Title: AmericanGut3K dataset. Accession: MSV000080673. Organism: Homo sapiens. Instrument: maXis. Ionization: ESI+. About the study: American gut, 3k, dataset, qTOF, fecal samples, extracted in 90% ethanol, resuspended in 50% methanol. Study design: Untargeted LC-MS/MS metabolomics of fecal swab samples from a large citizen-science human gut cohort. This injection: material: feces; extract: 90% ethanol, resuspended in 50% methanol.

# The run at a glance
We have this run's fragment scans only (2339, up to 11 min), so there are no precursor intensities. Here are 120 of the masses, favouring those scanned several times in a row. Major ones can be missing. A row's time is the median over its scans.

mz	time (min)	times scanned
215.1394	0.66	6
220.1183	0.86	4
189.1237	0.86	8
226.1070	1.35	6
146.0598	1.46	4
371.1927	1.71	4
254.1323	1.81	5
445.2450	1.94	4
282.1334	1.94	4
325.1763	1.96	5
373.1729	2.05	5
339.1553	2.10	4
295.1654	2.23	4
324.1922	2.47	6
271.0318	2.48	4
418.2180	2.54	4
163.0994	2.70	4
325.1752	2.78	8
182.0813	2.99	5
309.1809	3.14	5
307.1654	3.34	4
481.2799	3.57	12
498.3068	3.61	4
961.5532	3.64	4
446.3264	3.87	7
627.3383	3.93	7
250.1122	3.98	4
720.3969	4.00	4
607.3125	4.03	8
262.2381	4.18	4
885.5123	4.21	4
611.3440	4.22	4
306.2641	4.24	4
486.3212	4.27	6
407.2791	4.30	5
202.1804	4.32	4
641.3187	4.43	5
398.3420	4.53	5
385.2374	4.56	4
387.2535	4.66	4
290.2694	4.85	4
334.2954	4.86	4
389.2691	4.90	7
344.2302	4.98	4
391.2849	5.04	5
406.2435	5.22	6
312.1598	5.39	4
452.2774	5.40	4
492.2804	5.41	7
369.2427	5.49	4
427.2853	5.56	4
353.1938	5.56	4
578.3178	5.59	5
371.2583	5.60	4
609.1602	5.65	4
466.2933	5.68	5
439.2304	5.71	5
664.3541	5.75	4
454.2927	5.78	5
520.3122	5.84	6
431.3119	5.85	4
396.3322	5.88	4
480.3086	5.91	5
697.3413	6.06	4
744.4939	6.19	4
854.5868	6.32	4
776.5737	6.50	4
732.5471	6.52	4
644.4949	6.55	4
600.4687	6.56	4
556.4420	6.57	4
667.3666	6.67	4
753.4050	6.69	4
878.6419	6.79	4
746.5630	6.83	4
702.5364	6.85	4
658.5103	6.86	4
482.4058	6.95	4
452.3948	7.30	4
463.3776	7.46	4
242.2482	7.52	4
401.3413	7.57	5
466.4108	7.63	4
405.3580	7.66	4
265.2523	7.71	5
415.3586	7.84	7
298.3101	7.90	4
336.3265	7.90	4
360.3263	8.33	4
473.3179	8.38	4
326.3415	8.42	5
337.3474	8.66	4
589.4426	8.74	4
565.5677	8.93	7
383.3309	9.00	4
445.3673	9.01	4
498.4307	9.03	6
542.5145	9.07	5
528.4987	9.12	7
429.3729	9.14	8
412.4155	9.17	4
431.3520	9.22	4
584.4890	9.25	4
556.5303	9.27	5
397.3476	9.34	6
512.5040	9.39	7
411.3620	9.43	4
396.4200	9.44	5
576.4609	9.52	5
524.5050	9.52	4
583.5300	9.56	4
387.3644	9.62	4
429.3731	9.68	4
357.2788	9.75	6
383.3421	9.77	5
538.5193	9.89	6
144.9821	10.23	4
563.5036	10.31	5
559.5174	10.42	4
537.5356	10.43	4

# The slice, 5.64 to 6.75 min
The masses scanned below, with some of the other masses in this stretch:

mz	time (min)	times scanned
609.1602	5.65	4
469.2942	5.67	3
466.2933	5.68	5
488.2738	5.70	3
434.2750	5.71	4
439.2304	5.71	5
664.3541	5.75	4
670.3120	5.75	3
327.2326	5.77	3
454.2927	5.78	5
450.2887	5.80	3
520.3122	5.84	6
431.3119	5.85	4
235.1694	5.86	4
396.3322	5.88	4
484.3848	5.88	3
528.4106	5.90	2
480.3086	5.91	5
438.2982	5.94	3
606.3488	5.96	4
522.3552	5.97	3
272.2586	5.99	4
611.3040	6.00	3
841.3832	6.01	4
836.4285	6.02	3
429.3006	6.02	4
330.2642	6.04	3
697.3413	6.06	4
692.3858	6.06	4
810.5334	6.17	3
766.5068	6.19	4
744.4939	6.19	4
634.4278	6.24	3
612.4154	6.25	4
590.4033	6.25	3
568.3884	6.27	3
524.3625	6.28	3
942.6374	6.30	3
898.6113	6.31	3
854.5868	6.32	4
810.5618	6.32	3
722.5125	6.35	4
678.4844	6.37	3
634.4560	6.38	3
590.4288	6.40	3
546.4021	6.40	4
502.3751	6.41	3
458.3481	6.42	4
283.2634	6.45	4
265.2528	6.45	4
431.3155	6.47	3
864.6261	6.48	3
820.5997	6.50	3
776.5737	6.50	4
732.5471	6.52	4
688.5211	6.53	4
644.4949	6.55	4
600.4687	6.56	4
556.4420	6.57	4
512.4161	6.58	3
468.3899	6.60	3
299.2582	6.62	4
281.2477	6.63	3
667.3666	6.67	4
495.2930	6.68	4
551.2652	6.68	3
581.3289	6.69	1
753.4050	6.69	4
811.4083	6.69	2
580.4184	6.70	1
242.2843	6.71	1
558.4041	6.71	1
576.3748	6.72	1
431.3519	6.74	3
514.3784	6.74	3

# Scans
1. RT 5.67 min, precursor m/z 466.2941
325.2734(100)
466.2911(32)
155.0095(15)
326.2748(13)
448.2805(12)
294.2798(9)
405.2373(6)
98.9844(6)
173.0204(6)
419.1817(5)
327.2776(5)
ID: Level 3: LPE 17:1 | C22H44NO7P | [M+H]+.
Assigned peaks: 466.2911 precursor; 325.2734 C20H37O3+; 294.2798 C19H36NO+; 173.0204 C3H10O6P+; 98.9844 H4O4P+

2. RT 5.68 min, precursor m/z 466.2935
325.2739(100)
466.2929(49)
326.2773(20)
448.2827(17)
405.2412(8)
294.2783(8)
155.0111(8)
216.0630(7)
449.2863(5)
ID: Level 3: LPE 17:1 | C22H44NO7P | [M+H]+. Double-bond position and branching are not determined.
Assigned peaks: 466.2929 precursor; 448.2827 C22H43NO6P+; 405.2412 C20H38O6P+; 325.2739 C20H37O3+; 294.2783 C19H36NO+; 216.0630 C5H15NO6P+; 155.0111 C3H8O5P+

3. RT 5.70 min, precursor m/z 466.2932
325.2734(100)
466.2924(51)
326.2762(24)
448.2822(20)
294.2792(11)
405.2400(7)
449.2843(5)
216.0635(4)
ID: [M+H]+ of LPE 17:1, C22H44NO7P (rule-based lipid annotation).
Assigned peaks: 466.2924 precursor; 448.2822 C22H43NO6P+; 405.2400 C20H38O6P+; 325.2734 C20H37O3+; 294.2792 C19H36NO+; 216.0635 C5H15NO6P+

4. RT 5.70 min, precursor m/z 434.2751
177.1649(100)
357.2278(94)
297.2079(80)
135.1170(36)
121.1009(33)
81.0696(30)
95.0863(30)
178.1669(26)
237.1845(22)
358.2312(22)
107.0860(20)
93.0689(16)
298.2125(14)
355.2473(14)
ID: Ion formula C21H40NO8+; adduct and structure open. (p = 1.00). Likely class: Carboxylic acids and derivatives.
Assigned peaks: 357.2278 C19H33O6+; 355.2473 C20H35O5+; 297.2079 C20H27NO+•; 237.1845 C15H25O2+; 177.1649 C13H21+; 135.1170 C10H15+; 121.1009 C9H13+; 107.0860 C8H11+; 95.0863 C7H11+; 81.0696 C6H9+

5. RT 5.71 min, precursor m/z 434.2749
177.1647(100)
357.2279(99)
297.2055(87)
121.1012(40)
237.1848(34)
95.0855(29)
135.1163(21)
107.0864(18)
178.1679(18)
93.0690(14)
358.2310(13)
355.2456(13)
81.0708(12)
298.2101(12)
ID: Ion C21H40NO8+, likely [M+NH4]+ of C21H36O8; structure open. (p = 0.98). Likely class: Carboxylic acids and derivatives.
Structure candidates for C21H36O8 [M+NH4]+, most likely first: 0.08 [7-acetyloxy-4,4-bis(3-acetyloxypropyl)heptyl] acetate, CC(=O)OCCCC(CCCOC(C)=O)(CCCOC(C)=O)CCCOC(C)=O; 0.05 [(2S,3S,4R)-2,3,4-triacetyloxytridecyl] acetate, CCCCCCCCCC(OC(C)=O)C(OC(C)=O)C(COC(C)=O)OC(C)=O; 0.87 something else
Assigned peaks: 357.2279 C19H33O6+; 297.2055 C17H29O4+; 237.1848 C15H25O2+; 177.1647 C13H21+; 135.1163 C10H15+; 121.1012 C9H13+; 107.0864 C8H11+; 95.0855 C7H11+; 93.0690 C7H9+; 81.0708 C6H9+

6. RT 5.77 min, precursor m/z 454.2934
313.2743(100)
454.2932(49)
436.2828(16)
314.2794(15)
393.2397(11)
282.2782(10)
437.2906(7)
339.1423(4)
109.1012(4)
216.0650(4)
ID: LPE 16:0, C21H44NO7P, [M+H]+; lysophosphatidylethanolamine by its class-specific fragments.
Assigned peaks: 454.2932 precursor; 436.2828 C21H43NO6P+; 393.2397 C19H38O6P+; 313.2743 C19H37O3+; 282.2782 C18H36NO+; 109.1012 C8H13+

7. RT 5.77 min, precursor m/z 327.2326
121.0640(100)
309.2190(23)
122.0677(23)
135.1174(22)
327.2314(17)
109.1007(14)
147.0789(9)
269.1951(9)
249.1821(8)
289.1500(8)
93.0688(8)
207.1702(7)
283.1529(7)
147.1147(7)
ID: Ion formula C22H31O2+; adduct and structure open. This scan alone may not settle the call. (p = 0.91).
Structure candidates for C22H30O2 [M+H]+, most likely first: 0.11 CC(C=O)C1CCC2C3CCC4=CC(=O)C=CC4(C)C3CCC12C; 0.05 COc1ccc2c(c1)CCC1C2CCC2(C)C(O)C3(C)CCC12C3; 0.05 COc1ccc2c(c1)CCC1C2CCC2(C)C(=O)C(C)(C)CCC12; 0.03 COc1ccc2c(c1)CCC1C2CCC2(C)C(CC(C)=O)CCC12; 0.76 something else
Assigned peaks: 327.2314 precursor; 135.1174 C10H15+; 121.0640 C8H9O+; 109.1007 C8H13+

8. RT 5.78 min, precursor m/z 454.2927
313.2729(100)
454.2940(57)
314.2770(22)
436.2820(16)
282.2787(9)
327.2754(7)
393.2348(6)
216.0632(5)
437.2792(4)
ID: Lipid: LPE 16:0 (C21H44NO7P, [M+H]+).
Assigned peaks: 454.2940 precursor; 436.2820 C21H43NO6P+; 313.2729 C19H37O3+; 282.2787 C18H36NO+; 216.0632 C5H15NO6P+

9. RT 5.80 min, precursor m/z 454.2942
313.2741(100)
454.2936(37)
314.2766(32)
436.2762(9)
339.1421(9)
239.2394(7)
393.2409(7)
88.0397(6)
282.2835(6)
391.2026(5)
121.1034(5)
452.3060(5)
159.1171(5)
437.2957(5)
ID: Fragments are those of a lysophosphatidylethanolamine. Mass fits LPE 16:0, C21H44NO7P, as [M+H]+. Branching and the place of the chain on the backbone are not determined.
Assigned peaks: 454.2936 precursor; 393.2409 C19H38O6P+; 313.2741 C19H37O3+; 159.1171 C12H15+; 88.0397 C3H6NO2+

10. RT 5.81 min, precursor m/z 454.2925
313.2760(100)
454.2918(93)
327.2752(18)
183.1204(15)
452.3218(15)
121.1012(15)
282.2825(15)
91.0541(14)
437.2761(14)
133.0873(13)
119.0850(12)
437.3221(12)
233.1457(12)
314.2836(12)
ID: Lipid: LPE 16:0 (C21H44NO7P, [M+H]+). The spectrum gives chain length, not branching or attachment site.
Assigned peaks: 454.2918 precursor; 121.1012 C9H13+; 119.0850 C9H11+; 91.0541 C7H7+

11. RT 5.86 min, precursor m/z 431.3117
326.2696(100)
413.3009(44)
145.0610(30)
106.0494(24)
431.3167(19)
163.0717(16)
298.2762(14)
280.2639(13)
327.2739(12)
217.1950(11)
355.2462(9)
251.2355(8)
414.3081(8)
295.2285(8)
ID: Ion C22H43N2O6+, likely [M+H]+ of C22H42N2O6; structure open. (p = 0.96). Likely class: Carboxylic acids and derivatives.
Structure candidates for C22H42N2O6 [M+H]+, most likely first: 0.46 N-3-hydroxy-13-methyl-hexadecanoyl glycyl-serine, CC(C)CCCCCCCCCCCC(O)CC(=O)NCC(=O)NC(CO)C(=O)O; 0.04 CCCCCCCCCCCCCCC(O)CC(=O)NCC(=O)NC(CO)C(=O)O (in silico); 0.50 something else
Assigned peaks: 431.3167 precursor; 413.3009 C22H41N2O5+; 326.2696 C19H36NO3+; 280.2639 C18H34NO+; 217.1950 C16H25+; 163.0717 C5H11N2O4+; 145.0610 C5H9N2O3+; 106.0494 C3H8NO3+

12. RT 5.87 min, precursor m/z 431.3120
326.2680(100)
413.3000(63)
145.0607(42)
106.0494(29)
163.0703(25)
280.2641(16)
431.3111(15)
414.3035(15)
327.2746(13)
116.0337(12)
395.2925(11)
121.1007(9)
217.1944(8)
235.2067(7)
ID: Ion C22H43N2O6+, likely [M+H]+ of C22H42N2O6; structure open. (p = 0.97). Likely class: Carboxylic acids and derivatives.
Structure candidates for C22H42N2O6 [M+H]+, most likely first: 0.46 N-3-hydroxy-13-methyl-hexadecanoyl glycyl-serine, CC(C)CCCCCCCCCCCC(O)CC(=O)NCC(=O)NC(CO)C(=O)O; 0.04 CCCCCCCCCCCCCCC(O)CC(=O)NCC(=O)NC(CO)C(=O)O (in silico); 0.50 something else
Assigned peaks: 431.3111 precursor; 413.3000 C22H41N2O5+; 395.2925 C22H39N2O4+; 326.2680 C19H36NO3+; 280.2641 C18H34NO+; 235.2067 C16H27O+; 217.1944 C16H25+; 145.0607 C5H9N2O3+; 121.1007 C9H13+; 116.0337 C4H6NO3+; 106.0494 C3H8NO3+

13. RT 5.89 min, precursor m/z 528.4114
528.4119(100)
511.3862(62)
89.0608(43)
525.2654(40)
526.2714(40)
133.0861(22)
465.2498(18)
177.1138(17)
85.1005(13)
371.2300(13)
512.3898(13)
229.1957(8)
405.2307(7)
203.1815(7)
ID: Ion C26H58NO9+, likely [M+NH4]+ of C26H54O9; structure open. (p = 0.96). Likely class: Organooxygen compounds.
Structure candidates for C26H54O9 [M+NH4]+, most likely first: 0.45 CCCCCCCCCCOCCOCCOCCOCCOCCOCCOCCOCCO; 0.05 CC(C)CCCCCCCOCCOCCOCCOCCOCCOCCOCCOCCO; 0.04 CCCCCC(CCC)COCCOCCOCCOCCOCCOCCOCCOCCO; 0.46 something else
Assigned peaks: 528.4119 precursor; 511.3862 C26H55O9+; 229.1957 C17H25+; 133.0861 C6H13O3+; 89.0608 C4H9O2+; 85.1005 C6H13+

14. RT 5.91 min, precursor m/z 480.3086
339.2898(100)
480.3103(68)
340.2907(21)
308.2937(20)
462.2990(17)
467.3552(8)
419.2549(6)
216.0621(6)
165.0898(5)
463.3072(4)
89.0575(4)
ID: Level 3: LPE 18:1 | C23H46NO7P | [M+H]+. Double-bond position and branching are not determined.
Assigned peaks: 480.3103 precursor; 462.2990 C23H45NO6P+; 419.2549 C21H40O6P+; 339.2898 C21H39O3+; 308.2937 C20H38NO+

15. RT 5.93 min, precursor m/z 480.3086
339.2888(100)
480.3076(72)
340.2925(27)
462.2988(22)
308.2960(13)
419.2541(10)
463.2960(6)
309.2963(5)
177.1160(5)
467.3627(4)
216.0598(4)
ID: lysophosphatidylethanolamine; LPE 18:1; C23H46NO7P; [M+H]+. Double-bond position and branching are not determined.
Assigned peaks: 480.3076 precursor; 462.2988 C23H45NO6P+; 339.2888 C21H39O3+; 308.2960 C20H38NO+

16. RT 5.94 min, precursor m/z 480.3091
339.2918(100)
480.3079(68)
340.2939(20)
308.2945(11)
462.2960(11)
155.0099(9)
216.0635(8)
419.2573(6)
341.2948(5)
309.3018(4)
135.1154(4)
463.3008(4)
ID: Fragments are those of a lysophosphatidylethanolamine. Mass fits LPE 18:1, C23H46NO7P, as [M+H]+. The chain is known only by its carbons and double bonds.
Assigned peaks: 480.3079 precursor; 419.2573 C21H40O6P+; 308.2945 C20H38NO+; 216.0635 C5H15NO6P+; 155.0099 C3H8O5P+

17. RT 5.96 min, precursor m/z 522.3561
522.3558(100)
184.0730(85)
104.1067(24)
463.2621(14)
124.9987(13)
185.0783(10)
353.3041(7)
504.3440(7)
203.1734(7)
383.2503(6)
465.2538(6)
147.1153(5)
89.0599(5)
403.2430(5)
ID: [M+H]+ of LPC 18:1, C26H52NO7P (rule-based lipid annotation).
Assigned peaks: 522.3558 precursor; 504.3440 C26H51NO6P+; 353.3041 C22H41O3+; 184.0730 C5H15NO4P+; 104.1067 C5H14NO+

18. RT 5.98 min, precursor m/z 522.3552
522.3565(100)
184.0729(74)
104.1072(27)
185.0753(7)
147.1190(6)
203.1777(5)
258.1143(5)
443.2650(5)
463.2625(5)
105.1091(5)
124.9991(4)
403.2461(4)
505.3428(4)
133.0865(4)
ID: [M+H]+ of LPC 18:1, C26H52NO7P (rule-based lipid annotation). The chain is known only by its carbons and double bonds.
Assigned peaks: 522.3565 precursor; 184.0729 C5H15NO4P+; 124.9991 C2H6O4P+; 104.1072 C5H14NO+

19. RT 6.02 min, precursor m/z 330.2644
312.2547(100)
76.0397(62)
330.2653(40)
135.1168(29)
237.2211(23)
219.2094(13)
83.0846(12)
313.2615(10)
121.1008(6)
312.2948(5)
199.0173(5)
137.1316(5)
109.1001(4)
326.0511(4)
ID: C18H35NO4, [M+H]+: 3-hydroxyhexadecanoyl glycine or an isomer (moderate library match). CCCCCCCCCCCCCC(O)CC(=O)NCC(=O)O Chain, branch and double-bond positions are not determined. Class: Carboxylic acids and derivatives.
Assigned peaks: 330.2653 precursor; 312.2547 C18H34NO3+; 237.2211 C16H29O+; 137.1316 C10H17+; 135.1168 C10H15+; 121.1008 C9H13+; 83.0846 C6H11+; 76.0397 C2H6NO2+

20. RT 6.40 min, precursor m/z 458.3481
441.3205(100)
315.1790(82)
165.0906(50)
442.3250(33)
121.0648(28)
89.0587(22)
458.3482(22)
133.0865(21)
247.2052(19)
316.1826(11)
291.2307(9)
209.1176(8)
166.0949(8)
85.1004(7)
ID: Ion C25H48NO6+, likely [M+NH4]+ of C25H44O6; structure open. (p = 0.95). Likely class: Benzene and substituted derivatives.
Structure candidates for C25H44O6 [M+NH4]+, most likely first: 0.50 CCCCCCC(C)(C)c1ccc(OCCOCCOCCOCCOCCO)cc1; 0.06 CCCCCCCCCc1ccc(OCCOCCOCCOCCOCCO)cc1; 0.04 CCC(C)CCC(CC)c1ccc(OCCOCCOCCOCCOCCO)cc1; 0.04 CCCCCC(C)(CC)c1ccc(OCCOCCOCCOCCOCCO)cc1; 0.36 something else
Assigned peaks: 458.3482 precursor; 441.3205 C25H45O6+; 247.2052 C17H27O+; 209.1176 C12H17O3+; 165.0906 C10H13O2+; 121.0648 C8H9O+; 85.1004 C6H13+

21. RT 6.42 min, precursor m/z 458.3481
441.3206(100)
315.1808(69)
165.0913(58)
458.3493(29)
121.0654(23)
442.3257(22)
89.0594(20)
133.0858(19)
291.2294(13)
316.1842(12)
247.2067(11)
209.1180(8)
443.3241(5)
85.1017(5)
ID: Ion C25H48NO6+, likely [M+NH4]+ of C25H44O6; structure open. (p = 0.96). Likely class: Benzene and substituted derivatives.
Structure candidates for C25H44O6 [M+NH4]+, most likely first: 0.50 CCCCCCC(C)(C)c1ccc(OCCOCCOCCOCCOCCO)cc1; 0.06 CCCCCCCCCc1ccc(OCCOCCOCCOCCOCCO)cc1; 0.04 CCC(C)CCC(CC)c1ccc(OCCOCCOCCOCCOCCO)cc1; 0.04 CCCCCC(C)(CC)c1ccc(OCCOCCOCCOCCOCCO)cc1; 0.36 something else
Assigned peaks: 458.3493 precursor; 441.3206 C25H45O6+; 315.1808 C16H27O6+; 247.2067 C17H27O+; 209.1180 C12H17O3+; 165.0913 C10H13O2+; 121.0654 C8H9O+; 85.1017 C6H13+

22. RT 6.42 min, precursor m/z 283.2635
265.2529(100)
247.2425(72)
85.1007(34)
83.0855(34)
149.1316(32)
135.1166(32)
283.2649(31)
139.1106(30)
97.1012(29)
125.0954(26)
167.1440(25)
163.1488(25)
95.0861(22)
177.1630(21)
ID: Ion formula C18H35O2+; adduct and structure open. (p = 1.00).
Assigned peaks: 283.2649 precursor; 265.2529 C18H33O+; 247.2425 C18H31+; 167.1440 C11H19O+; 149.1316 C11H17+; 135.1166 C10H15+; 125.0954 C8H13O+; 97.1012 C7H13+; 95.0861 C7H11+; 85.1007 C6H13+; 83.0855 C6H11+

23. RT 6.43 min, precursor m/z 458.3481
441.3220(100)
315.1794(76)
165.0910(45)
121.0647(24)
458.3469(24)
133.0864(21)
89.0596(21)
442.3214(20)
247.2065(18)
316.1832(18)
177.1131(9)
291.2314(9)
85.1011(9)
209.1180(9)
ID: Ion C25H48NO6+, likely [M+NH4]+ of C25H44O6; structure open. (p = 0.96). Likely class: Benzene and substituted derivatives.
Structure candidates for C25H44O6 [M+NH4]+, most likely first: 0.50 CCCCCCC(C)(C)c1ccc(OCCOCCOCCOCCOCCO)cc1; 0.06 CCCCCCCCCc1ccc(OCCOCCOCCOCCOCCO)cc1; 0.04 CCC(C)CCC(CC)c1ccc(OCCOCCOCCOCCOCCO)cc1; 0.04 CCCCCC(C)(CC)c1ccc(OCCOCCOCCOCCOCCO)cc1; 0.36 something else
Assigned peaks: 458.3469 precursor; 441.3220 C25H45O6+; 315.1794 C16H27O6+; 247.2065 C17H27O+; 209.1180 C12H17O3+; 165.0910 C10H13O2+; 121.0647 C8H9O+; 85.1011 C6H13+

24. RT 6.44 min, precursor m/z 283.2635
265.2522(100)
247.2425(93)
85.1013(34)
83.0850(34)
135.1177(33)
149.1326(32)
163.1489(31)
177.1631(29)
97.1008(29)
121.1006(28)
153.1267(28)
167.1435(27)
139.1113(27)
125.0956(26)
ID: Ion formula C18H35O2+; adduct and structure open. (p = 1.00).
Assigned peaks: 265.2522 C18H33O+; 247.2425 C18H31+; 167.1435 C11H19O+; 153.1267 C10H17O+; 149.1326 C11H17+; 139.1113 C9H15O+; 135.1177 C10H15+; 125.0956 C8H13O+; 121.1006 C9H13+; 97.1008 C7H13+; 85.1013 C6H13+; 83.0850 C6H11+

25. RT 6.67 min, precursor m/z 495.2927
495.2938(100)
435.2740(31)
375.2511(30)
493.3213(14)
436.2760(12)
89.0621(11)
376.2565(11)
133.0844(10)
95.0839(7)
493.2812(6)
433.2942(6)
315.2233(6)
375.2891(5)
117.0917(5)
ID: Best ion formula, uncertain: C25H44NaO8+.

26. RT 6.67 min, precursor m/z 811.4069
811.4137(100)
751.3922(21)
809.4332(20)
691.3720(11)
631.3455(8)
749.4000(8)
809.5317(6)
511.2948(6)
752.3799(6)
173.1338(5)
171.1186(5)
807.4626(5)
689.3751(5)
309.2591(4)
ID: Best ion formula, uncertain: C39H64NaO16+.

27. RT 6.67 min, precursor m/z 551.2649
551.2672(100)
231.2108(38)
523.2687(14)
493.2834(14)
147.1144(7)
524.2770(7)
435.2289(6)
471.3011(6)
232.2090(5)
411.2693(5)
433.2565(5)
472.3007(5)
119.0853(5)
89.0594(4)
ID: Small ions: 119.0853 C9H11+, 89.0594 C4H9O2+. No formula scored well. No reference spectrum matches.

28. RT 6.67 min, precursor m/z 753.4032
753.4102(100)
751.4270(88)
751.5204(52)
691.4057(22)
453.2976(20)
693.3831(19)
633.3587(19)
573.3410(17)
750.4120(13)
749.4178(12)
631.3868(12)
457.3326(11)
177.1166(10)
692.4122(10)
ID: Mass differences fit C2H4O2 to 693.3831, C6H12O6 to 573.3410. No formula scored well. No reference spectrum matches.

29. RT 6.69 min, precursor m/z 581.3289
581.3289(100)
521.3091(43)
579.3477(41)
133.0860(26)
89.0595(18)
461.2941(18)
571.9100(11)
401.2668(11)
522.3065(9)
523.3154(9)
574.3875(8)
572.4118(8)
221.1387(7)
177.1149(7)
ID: Mass differences fit C2H4O2 to 521.3091, C6H12O6 to 401.2668. Small ions: 133.0860 C6H13O3+, 89.0595 C4H9O2+. Often a marker: 133.0860 (polyethylene glycol unit), 89.0595 (polyethylene glycol unit); isomers are possible. No formula scored well. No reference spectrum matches.

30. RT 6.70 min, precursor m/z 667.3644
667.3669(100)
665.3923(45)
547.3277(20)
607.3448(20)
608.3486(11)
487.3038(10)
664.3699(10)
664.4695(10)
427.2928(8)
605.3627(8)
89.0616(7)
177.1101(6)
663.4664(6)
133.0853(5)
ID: Mass differences fit C2H4O2 to 607.3448. No formula scored well. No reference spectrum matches.

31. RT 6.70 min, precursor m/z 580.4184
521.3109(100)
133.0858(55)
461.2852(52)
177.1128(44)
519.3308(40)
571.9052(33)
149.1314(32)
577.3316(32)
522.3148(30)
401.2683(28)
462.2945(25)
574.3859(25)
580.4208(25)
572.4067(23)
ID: Small ions: 133.0858 C6H13O3+. Often a marker: 133.0858 (polyethylene glycol unit); isomers are possible. No formula scored well. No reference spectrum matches.

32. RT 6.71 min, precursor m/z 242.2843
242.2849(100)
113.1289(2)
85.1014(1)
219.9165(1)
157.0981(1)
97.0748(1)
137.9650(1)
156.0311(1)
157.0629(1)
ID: Ion formula C16H36N+; adduct and structure open.

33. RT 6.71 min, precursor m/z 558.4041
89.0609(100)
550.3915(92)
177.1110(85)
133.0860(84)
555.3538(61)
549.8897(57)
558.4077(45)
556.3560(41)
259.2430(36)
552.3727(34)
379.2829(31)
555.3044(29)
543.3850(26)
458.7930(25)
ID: Small ions: 133.0860 C6H13O3+. Often a marker: 133.0860 (polyethylene glycol unit); isomers are possible. No formula scored well. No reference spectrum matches.

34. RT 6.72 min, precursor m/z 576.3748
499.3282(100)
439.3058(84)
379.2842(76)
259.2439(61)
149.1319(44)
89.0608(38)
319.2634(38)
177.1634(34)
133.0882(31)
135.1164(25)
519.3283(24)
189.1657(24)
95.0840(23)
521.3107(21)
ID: Best ion formula, uncertain: C29H54NO10+. (p = 0.63).
Assigned peaks: 499.3282 C27H47O8+; 439.3058 C25H43O6+; 379.2842 C23H39O4+; 319.2634 C21H35O2+; 177.1634 C13H21+; 149.1319 C11H17+; 135.1164 C10H15+

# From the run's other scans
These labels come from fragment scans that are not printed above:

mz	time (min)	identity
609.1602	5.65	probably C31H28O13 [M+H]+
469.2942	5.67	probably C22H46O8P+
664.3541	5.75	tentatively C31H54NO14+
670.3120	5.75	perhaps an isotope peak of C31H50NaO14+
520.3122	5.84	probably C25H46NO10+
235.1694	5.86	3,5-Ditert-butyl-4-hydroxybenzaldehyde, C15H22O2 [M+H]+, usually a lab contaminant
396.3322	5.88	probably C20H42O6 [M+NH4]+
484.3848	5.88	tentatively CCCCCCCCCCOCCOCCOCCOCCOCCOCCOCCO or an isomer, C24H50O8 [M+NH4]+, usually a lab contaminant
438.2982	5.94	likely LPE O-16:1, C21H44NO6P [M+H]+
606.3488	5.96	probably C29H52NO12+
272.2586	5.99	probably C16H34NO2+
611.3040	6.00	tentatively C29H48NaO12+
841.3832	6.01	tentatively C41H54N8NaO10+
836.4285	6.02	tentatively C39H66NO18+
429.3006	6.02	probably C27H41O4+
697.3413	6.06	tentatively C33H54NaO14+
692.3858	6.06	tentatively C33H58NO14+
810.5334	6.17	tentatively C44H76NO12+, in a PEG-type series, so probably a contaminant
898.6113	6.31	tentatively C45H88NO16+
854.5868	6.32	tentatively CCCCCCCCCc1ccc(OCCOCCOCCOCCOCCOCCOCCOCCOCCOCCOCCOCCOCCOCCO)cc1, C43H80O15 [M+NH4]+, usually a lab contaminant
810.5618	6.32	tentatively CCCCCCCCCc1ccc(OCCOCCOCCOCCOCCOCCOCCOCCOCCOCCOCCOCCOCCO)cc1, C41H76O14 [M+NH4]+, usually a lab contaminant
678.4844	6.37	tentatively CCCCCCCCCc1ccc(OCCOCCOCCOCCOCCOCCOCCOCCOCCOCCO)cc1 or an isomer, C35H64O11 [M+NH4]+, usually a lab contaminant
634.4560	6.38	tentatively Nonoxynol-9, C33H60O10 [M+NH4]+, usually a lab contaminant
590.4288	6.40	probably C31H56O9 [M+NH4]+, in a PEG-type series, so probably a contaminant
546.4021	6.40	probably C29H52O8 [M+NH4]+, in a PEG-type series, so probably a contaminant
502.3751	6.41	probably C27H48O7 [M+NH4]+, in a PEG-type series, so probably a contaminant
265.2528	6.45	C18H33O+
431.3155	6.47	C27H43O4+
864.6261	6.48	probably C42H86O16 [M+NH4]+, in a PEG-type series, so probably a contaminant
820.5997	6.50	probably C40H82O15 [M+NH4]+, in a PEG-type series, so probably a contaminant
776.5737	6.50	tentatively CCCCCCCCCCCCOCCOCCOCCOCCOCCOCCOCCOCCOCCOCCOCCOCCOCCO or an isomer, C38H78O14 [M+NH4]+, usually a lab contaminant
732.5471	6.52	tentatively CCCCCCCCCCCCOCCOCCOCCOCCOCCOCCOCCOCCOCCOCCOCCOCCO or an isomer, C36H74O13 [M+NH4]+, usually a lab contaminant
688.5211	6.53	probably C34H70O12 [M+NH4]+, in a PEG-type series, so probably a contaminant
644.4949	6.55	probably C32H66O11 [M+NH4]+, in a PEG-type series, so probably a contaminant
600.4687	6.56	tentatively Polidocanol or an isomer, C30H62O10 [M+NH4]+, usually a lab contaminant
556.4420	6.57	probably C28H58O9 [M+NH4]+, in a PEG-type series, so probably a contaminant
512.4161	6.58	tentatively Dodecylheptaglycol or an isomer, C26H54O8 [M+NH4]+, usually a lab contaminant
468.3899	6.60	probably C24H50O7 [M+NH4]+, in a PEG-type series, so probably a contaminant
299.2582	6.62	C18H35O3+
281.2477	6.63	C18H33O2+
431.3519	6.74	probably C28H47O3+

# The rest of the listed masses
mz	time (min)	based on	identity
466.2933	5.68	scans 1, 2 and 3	LPE 17:1, C22H44NO7P [M+H]+
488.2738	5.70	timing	probably [M+Na]+ of the molecule that gives 466.2933 (LPE 17:1)
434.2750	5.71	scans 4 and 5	probably C21H36O8 [M+NH4]+
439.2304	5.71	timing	probably [M+Na]+ of the molecule that gives 434.2750 (C21H36O8)
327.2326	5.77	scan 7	probably C22H31O2+
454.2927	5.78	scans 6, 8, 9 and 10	LPE 16:0, C21H44NO7P [M+H]+
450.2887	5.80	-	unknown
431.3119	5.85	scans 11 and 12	probably C22H42N2O6 [M+H]+
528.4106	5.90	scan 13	probably C26H54O9 [M+NH4]+
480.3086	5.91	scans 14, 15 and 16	LPE 18:1, C23H46NO7P [M+H]+
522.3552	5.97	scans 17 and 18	LPC 18:1, C26H52NO7P [M+H]+
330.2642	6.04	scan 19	tentatively 3-hydroxyhexadecanoyl glycine or an isomer, C18H35NO4 [M+H]+
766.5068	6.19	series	likely an ethoxylated polymer, in a series 44.026 Da apart in neutral mass
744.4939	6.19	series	likely an ethoxylated polymer, in a series 44.026 Da apart in neutral mass
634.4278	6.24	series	likely an ethoxylated polymer, in a series 44.026 Da apart in neutral mass
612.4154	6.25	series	likely an ethoxylated polymer, in a series 44.026 Da apart in neutral mass
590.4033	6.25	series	likely an ethoxylated polymer, in a series 44.026 Da apart in neutral mass
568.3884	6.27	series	likely an ethoxylated polymer, in a series 44.026 Da apart in neutral mass
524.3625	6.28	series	likely an ethoxylated polymer, in a series 44.026 Da apart in neutral mass
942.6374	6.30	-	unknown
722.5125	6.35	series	likely an ethoxylated polymer, in a series 44.026 Da apart in neutral mass
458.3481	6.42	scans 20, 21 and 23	probably C25H44O6 [M+NH4]+, in a PEG-type series, so probably a contaminant
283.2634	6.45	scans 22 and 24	C18H35O2+
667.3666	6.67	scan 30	unknown
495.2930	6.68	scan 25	tentatively C25H44NaO8+
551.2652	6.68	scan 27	unknown
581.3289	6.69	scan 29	unknown
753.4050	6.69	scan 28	unknown
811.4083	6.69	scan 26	tentatively C39H64NaO16+
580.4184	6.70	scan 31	unknown
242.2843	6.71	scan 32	probably C16H36N+
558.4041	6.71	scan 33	unknown
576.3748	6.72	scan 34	tentatively C29H54NO10+
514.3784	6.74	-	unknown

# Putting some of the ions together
- At 5.68 min, 2 masses probably come from one molecule, LPE 17:1 (C22H44NO7P): 466.2933 [M+H]+ and 488.2738 [M+Na]+.
- At 5.71 min, 2 masses probably come from one molecule, C21H36O8: 434.2750 [M+NH4]+ and 439.2304 [M+Na]+.